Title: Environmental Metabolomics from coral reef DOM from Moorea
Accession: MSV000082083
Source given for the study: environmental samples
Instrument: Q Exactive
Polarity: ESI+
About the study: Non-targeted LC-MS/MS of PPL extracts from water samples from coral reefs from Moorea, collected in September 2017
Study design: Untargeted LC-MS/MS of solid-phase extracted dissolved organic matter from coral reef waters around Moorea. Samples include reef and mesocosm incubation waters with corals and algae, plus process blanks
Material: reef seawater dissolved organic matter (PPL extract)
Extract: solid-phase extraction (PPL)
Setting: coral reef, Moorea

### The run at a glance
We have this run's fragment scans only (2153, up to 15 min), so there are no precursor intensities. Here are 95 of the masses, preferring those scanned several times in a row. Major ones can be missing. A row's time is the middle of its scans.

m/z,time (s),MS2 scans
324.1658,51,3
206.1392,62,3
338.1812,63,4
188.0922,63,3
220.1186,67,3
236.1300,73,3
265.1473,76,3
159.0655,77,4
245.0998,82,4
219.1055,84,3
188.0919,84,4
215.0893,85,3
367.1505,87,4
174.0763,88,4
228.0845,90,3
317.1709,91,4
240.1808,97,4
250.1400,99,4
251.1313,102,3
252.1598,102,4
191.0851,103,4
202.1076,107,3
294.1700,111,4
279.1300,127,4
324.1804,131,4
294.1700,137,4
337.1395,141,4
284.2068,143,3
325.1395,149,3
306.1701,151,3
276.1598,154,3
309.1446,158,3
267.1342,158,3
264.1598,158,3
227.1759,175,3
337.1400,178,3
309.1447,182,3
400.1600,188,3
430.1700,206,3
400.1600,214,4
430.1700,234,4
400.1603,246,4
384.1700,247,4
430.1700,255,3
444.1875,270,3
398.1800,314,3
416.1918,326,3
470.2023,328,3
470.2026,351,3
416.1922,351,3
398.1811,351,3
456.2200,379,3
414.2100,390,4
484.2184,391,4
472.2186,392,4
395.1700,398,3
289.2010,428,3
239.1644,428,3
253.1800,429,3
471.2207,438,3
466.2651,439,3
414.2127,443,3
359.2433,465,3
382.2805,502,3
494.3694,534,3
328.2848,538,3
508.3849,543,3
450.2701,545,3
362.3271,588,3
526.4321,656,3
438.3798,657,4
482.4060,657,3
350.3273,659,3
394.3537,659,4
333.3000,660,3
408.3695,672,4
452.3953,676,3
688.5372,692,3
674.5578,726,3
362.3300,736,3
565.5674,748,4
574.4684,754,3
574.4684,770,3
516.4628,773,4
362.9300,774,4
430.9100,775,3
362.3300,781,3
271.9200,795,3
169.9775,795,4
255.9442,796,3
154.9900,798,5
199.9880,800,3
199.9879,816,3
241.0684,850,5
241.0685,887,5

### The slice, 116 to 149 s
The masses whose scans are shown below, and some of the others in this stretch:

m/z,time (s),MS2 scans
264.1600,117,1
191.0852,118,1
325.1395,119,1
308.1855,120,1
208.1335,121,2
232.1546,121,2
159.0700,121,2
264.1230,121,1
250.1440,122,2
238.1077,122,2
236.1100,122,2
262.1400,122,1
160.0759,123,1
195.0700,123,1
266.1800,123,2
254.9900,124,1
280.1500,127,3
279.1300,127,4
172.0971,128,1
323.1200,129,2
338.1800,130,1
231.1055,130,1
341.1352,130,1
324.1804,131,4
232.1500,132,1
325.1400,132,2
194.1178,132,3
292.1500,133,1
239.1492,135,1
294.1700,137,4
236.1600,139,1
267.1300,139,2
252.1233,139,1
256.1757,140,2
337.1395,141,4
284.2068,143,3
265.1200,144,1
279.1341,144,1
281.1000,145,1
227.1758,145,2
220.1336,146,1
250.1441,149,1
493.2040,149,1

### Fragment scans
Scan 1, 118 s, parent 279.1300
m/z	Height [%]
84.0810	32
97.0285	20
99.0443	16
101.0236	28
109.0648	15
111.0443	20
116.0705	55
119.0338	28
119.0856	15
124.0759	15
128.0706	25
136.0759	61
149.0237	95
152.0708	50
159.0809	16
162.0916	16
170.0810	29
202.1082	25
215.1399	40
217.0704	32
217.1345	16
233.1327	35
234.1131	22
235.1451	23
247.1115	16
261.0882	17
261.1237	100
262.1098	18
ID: By mass alone: 152.0708 C8H10NO2+, 136.0759 C8H10NO+, 128.0706 C6H10NO2+, 124.0759 C7H10NO+, 119.0856 C9H11+, 116.0705 C5H10NO2+, 111.0443 C6H7O2+, 109.0648 C7H9O+, 101.0236 C4H5O3+, 99.0443 C5H7O2+, 97.0285 C5H5O2+, 84.0810 C5H10N+.

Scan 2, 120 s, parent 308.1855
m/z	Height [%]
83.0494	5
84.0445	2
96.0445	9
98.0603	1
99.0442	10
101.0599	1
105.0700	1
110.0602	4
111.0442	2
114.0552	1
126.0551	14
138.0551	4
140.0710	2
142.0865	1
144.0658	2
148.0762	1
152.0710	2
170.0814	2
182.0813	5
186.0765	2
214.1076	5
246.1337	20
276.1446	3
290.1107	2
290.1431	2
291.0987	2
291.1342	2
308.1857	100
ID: Tentative composition C17H26NO4+. This scan alone may not settle the call.
Assigned peaks:
308.1857 C17H26NO4+ precursor
214.1076 C10H16NO4+ loss of C7H10
186.0765 C8H12NO4+ loss of C9H14
182.0813 C9H12NO3+ loss of C8H14O
170.0814 C8H12NO3+ loss of C9H14O
152.0710 C8H10NO2+ loss of C9H16O2
148.0762 C9H10NO+ loss of C8H16O3
144.0658 C6H10NO3+ loss of C11H16O
142.0865 C7H12NO2+ loss of C10H14O2
140.0710 C7H10NO2+ loss of C10H16O2
138.0551 C7H8NO2+ loss of C10H18O2
126.0551 C6H8NO2+ loss of C11H18O2
114.0552 C5H8NO2+ loss of C12H18O2
111.0442 C6H7O2+ loss of C11H19NO2
110.0602 C6H8NO+ loss of C11H18O3
105.0700 C8H9+
101.0599 C5H9O2+
99.0442 C5H7O2+
98.0603 C5H8NO+
96.0445 C5H6NO+
84.0445 C4H6NO+
83.0494 C5H7O+

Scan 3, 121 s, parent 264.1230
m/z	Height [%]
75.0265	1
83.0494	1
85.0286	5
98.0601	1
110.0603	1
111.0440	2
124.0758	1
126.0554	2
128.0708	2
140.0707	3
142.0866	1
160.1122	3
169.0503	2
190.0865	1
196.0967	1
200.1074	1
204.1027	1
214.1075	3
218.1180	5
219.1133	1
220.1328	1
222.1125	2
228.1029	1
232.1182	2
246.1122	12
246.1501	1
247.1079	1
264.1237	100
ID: Composition C14H18NO4+; not identified further. This scan alone may not settle the call.
Assigned peaks:
264.1237 C14H18NO4+ precursor
246.1122 C14H16NO3+ loss of H2O
228.1029 C14H14NO2+ loss of 2 H2O
222.1125 C12H16NO3+ loss of C2H2O
220.1328 C13H18NO2+ loss of CO2
218.1180 C13H16NO2+ loss of CH2O2
214.1075 C10H16NO4+ loss of C4H2
204.1027 C12H14NO2+ loss of C2H4O2
200.1074 C13H14NO+ loss of CH2O2 + H2O
196.0967 C10H14NO3+ loss of C4H4O
190.0865 C11H12NO2+ loss of C3H6O2
169.0503 C8H9O4+ loss of C6H9N
160.1122 C11H14N+ loss of C3H4O4
142.0866 C7H12NO2+ loss of C7H6O2
140.0707 C7H10NO2+ loss of C7H8O2
128.0708 C6H10NO2+ loss of C8H8O2
126.0554 C6H8NO2+ loss of C8H10O2
124.0758 C7H10NO+ loss of C7H8O3
111.0440 C6H7O2+ loss of C8H11NO2
110.0603 C6H8NO+ loss of C8H10O3
98.0601 C5H8NO+ loss of C9H10O3
85.0286 C4H5O2+ loss of C10H13NO2
83.0494 C5H7O+ loss of C9H11NO3

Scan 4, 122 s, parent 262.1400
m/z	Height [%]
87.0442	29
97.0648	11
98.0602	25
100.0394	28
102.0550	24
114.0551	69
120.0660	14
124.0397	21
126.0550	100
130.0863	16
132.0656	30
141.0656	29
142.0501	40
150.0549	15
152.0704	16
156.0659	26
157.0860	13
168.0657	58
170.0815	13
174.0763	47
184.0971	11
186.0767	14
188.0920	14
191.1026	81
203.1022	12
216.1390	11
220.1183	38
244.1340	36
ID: Candidate ion formulas, none certain: C10H20N3O5+ 0.54. Top candidate: [M+H]+ of C10H19N3O5. Assuming C10H20N3O5+: assigned product ions: 220.1183 C9H18NO5+, 203.1022 C8H15N2O4+, 191.1026 C7H15N2O4+, 188.0920 C8H14NO4+, 186.0767 C8H12NO4+, 184.0971 C9H14NO3+, 174.0763 C7H12NO4+, 170.0815 C8H12NO3+, 168.0657 C8H10NO3+, 157.0860 C8H13O3+, 156.0659 C7H10NO3+, 152.0704 C8H10NO2+, 150.0549 C8H8NO2+, 142.0501 C6H8NO3+, 141.0656 C6H9N2O2+, 132.0656 C5H10NO3+, 130.0863 C6H12NO2+, 126.0550 C6H8NO2+, 124.0397 C6H6NO2+, 120.0660 C4H10NO3+, 114.0551 C5H8NO2+, 102.0550 C4H8NO2+, 100.0394 C4H6NO2+, 98.0602 C5H8NO+, 97.0648 C6H9O+, 87.0442 C4H7O2+.

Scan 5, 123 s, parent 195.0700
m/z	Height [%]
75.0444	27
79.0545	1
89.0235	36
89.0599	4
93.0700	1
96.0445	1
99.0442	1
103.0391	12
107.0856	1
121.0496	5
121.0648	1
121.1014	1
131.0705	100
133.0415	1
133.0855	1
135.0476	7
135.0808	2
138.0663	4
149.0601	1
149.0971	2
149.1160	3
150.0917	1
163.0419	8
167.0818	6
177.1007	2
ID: Likely formula C7H14O4S ([M+H]+, ion C7H15O4S+).
Assigned peaks:
163.0419 C6H11O3S+ loss of CH4O
135.0476 C5H11O2S+ loss of C2H4O2
131.0705 C6H11O3+ loss of CH4OS
121.0496 C4H9O4+ loss of C3H6S
103.0391 C4H7O3+ loss of C3H8OS
89.0235 C3H5O3+ loss of C4H10OS
75.0444 C3H7O2+ loss of C4H8O2S

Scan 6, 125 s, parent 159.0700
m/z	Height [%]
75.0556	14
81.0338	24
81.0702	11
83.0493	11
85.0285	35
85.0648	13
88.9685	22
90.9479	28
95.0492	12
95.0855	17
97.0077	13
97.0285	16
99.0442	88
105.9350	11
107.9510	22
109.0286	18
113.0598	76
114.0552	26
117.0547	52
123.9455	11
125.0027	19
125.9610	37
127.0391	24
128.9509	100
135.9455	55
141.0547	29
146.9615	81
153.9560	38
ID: Reads as inorganic or metal-containing ion. This scan alone may not settle the call.

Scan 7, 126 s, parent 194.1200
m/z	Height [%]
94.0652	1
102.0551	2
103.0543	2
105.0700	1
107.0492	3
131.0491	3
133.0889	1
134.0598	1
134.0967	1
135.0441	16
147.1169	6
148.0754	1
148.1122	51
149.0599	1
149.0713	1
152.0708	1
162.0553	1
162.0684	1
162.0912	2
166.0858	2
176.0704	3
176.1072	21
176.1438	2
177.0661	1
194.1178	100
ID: Likely formula C11H15NO2 ([M+H]+, ion C11H16NO2+).
Assigned peaks:
194.1178 C11H16NO2+ precursor
176.1072 C11H14NO+ loss of H2O
148.1122 C10H14N+ loss of CH2O2
135.0441 C8H7O2+ loss of C3H9N
131.0491 C9H7O+
107.0492 C7H7O+ loss of C4H9NO
103.0543 C8H7+ loss of C3H9NO2

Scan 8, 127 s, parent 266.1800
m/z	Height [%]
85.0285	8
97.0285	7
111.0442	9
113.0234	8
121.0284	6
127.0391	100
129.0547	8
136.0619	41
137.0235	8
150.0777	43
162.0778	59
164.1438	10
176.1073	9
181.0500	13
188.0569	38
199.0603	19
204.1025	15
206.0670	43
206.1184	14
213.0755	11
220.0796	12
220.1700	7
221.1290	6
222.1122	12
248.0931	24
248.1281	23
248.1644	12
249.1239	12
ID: No confident match or formula.

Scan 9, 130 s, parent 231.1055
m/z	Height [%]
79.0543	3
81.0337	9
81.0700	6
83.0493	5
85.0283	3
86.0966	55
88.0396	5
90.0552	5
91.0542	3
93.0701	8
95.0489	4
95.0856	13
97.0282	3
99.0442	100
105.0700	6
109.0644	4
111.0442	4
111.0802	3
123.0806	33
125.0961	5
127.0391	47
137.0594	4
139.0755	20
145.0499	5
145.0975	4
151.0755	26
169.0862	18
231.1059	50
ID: By mass alone: 127.0391 C6H7O3+, 125.0961 C8H13O+, 123.0806 C8H11O+, 99.0442 C5H7O2+, 95.0856 C7H11+, 93.0701 C7H9+, 90.0552 C3H8NO2+, 81.0700 C6H9+, 81.0337 C5H5O+.

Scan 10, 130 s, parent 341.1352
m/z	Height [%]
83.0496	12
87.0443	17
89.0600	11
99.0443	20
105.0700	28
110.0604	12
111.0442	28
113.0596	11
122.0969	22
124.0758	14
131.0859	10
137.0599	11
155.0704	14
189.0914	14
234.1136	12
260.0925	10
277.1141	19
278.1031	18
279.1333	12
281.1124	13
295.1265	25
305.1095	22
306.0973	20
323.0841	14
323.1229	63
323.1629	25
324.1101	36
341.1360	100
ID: Composition C15H21N2O7+; not identified further. This scan alone may not settle the call.
Assigned peaks:
341.1360 C15H21N2O7+ precursor
306.0973 C15H16NO6+ loss of H2O + NH3
281.1124 C13H17N2O5+ loss of C2H4O2
279.1333 C14H19N2O4+ loss of CH2O3
278.1031 C14H16NO5+ loss of CH5NO2
260.0925 C14H14NO4+
234.1136 C13H16NO3+ loss of C2H5NO4
189.0914 C12H13O2+ loss of C3H8N2O5
155.0704 C8H11O3+ loss of C7H10N2O4
137.0599 C8H9O2+
131.0859 C10H11+
124.0758 C7H10NO+
122.0969 C8H12N+
113.0596 C6H9O2+
111.0442 C6H7O2+
110.0604 C6H8NO+
105.0700 C8H9+
99.0443 C5H7O2+
89.0600 C4H9O2+
87.0443 C4H7O2+
83.0496 C5H7O+

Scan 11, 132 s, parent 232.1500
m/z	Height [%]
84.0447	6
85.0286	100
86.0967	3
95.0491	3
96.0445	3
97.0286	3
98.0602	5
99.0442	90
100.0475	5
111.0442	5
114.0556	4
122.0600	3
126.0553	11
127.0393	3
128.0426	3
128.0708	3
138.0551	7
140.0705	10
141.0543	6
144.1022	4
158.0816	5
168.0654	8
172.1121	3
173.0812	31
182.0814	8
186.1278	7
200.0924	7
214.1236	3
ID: By mass alone: 84.0447 C4H6NO+.

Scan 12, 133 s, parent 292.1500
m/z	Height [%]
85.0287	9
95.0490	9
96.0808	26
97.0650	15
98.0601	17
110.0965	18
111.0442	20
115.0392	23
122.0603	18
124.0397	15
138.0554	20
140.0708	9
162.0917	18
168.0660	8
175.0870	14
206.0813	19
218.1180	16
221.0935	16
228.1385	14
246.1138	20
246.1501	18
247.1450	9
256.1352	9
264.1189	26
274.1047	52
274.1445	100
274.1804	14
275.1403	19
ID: Neutral losses: C2H4 to 264.1189. By mass alone: 140.0708 C7H10NO2+, 122.0603 C7H8NO+, 115.0392 C5H7O3+, 111.0442 C6H7O2+, 98.0601 C5H8NO+, 97.0650 C6H9O+, 96.0808 C6H10N+, 95.0490 C6H7O+, 85.0287 C4H5O2+.

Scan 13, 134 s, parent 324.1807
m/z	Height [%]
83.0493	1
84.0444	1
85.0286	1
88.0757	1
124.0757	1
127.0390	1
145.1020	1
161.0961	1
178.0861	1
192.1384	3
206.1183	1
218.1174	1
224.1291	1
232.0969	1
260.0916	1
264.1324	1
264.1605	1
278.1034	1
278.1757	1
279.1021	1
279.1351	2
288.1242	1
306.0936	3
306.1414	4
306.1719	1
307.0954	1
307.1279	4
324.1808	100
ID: Tentative composition C17H26NO5+. This scan alone may not settle the call.

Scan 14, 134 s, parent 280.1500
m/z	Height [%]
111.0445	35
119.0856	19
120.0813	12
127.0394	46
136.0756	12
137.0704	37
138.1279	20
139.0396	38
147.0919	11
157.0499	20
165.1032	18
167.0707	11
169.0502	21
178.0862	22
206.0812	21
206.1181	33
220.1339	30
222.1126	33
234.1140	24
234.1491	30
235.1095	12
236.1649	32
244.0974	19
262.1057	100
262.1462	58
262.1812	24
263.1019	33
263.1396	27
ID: By mass alone: 147.0919 C9H11N2+, 138.1279 C9H16N+, 120.0813 C8H10N+.

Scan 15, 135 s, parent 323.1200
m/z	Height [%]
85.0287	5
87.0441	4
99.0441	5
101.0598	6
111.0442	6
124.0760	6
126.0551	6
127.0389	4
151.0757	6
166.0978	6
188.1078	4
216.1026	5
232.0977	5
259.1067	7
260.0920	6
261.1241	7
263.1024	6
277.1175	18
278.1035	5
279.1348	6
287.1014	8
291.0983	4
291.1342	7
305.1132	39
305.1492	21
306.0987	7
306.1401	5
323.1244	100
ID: By mass alone: 127.0389 C6H7O3+, 126.0551 C6H8NO2+, 124.0760 C7H10NO+, 111.0442 C6H7O2+, 101.0598 C5H9O2+, 99.0441 C5H7O2+, 87.0441 C4H7O2+, 85.0287 C4H5O2+.

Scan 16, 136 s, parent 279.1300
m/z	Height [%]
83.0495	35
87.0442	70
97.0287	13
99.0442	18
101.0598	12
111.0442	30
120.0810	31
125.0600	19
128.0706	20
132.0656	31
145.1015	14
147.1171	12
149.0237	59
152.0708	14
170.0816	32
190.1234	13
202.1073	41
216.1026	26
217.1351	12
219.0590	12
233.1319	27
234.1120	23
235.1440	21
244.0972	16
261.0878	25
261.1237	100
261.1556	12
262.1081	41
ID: By mass alone: 170.0816 C8H12NO3+, 152.0708 C8H10NO2+, 132.0656 C5H10NO3+, 128.0706 C6H10NO2+, 125.0600 C7H9O2+, 120.0810 C8H10N+, 111.0442 C6H7O2+, 101.0598 C5H9O2+, 99.0442 C5H7O2+, 97.0287 C5H5O2+, 87.0442 C4H7O2+, 83.0495 C5H7O+.

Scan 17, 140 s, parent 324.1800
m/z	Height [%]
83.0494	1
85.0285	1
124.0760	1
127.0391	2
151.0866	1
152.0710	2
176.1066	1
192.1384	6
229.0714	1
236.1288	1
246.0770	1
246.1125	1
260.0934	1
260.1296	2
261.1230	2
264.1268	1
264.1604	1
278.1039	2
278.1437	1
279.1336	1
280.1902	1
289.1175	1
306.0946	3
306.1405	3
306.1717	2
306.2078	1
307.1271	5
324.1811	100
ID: Tentative composition C17H26NO5+. This scan alone may not settle the call.

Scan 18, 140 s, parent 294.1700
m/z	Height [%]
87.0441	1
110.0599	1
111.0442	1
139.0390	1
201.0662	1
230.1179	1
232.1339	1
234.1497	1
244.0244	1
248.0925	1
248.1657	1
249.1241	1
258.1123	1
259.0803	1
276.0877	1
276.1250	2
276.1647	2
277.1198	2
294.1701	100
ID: Composition C16H24NO4+; not identified further. This scan alone may not settle the call.

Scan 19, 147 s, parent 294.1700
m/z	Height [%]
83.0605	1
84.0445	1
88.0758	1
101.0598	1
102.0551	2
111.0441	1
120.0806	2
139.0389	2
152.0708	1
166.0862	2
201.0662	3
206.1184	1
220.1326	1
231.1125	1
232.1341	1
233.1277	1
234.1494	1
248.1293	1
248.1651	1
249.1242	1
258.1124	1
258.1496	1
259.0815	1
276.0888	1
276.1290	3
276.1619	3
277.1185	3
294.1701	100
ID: Composition C16H24NO4+; not identified further. This scan alone may not settle the call.
Assigned peaks:
294.1701 C16H24NO4+ precursor
258.1496 C16H20NO2+ loss of 2 H2O
248.1651 C15H22NO2+ loss of CH2O2
248.1293 C14H18NO3+ loss of C2H6O
234.1494 C14H20NO2+ loss of C2H4O2
232.1341 C14H18NO2+ loss of C2H6O2
220.1326 C13H18NO2+ loss of C3H6O2
206.1184 C12H16NO2+ loss of C4H8O2
166.0862 C9H12NO2+ loss of C7H12O2
152.0708 C8H10NO2+ loss of C8H14O2
139.0389 C7H7O3+ loss of C9H17NO
120.0806 C8H10N+ loss of C8H14O4
111.0441 C6H7O2+ loss of C10H17NO2
102.0551 C4H8NO2+ loss of C12H16O2
101.0598 C5H9O2+ loss of C11H15NO2
88.0758 C4H10NO+
84.0445 C4H6NO+

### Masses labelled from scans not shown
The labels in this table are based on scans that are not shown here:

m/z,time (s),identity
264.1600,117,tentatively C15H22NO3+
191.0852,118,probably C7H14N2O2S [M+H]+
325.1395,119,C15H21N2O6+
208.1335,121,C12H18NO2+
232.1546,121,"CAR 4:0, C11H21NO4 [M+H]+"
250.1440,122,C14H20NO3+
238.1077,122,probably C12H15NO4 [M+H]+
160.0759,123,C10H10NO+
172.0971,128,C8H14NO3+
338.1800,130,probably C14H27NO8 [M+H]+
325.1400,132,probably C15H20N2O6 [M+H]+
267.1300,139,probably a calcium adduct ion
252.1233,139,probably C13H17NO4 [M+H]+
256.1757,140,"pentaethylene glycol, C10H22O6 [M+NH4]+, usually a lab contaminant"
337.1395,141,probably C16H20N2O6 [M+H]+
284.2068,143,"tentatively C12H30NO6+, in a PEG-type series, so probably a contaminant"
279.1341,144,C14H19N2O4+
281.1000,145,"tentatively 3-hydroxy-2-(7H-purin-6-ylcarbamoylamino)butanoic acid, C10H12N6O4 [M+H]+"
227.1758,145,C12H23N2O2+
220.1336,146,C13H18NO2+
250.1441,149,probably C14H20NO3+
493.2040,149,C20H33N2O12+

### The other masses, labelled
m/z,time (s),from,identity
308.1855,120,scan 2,tentatively C17H26NO4+
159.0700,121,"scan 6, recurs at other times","probably an inorganic or metal-containing ion (perhaps background, or a peak's tail)"
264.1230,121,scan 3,probably C14H18NO4+
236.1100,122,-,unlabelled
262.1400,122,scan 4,unlabelled
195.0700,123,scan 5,probably C7H14O4S [M+H]+
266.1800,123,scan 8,unlabelled
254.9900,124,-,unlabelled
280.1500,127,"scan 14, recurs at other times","unlabelled (perhaps background, or a peak's tail)"
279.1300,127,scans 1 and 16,unlabelled
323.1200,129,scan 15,unlabelled
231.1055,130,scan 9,unlabelled
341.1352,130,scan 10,probably C15H21N2O7+
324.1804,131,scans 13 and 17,tentatively C17H26NO5+
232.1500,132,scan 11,unlabelled
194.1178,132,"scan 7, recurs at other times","probably C11H15NO2 [M+H]+ (perhaps background, or a peak's tail)"
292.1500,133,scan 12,unlabelled
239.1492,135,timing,"probably [M+H]+ of the molecule that gives 256.1757 (pentaethylene glycol), usually a lab contaminant"
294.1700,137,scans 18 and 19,probably C16H24NO4+
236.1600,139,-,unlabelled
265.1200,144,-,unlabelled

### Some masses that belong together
- At 140 s, 2 masses probably come from one molecule, pentaethylene glycol (C10H22O6), usually a lab contaminant: 256.1757 [M+NH4]+ and 239.1492 [M+H]+.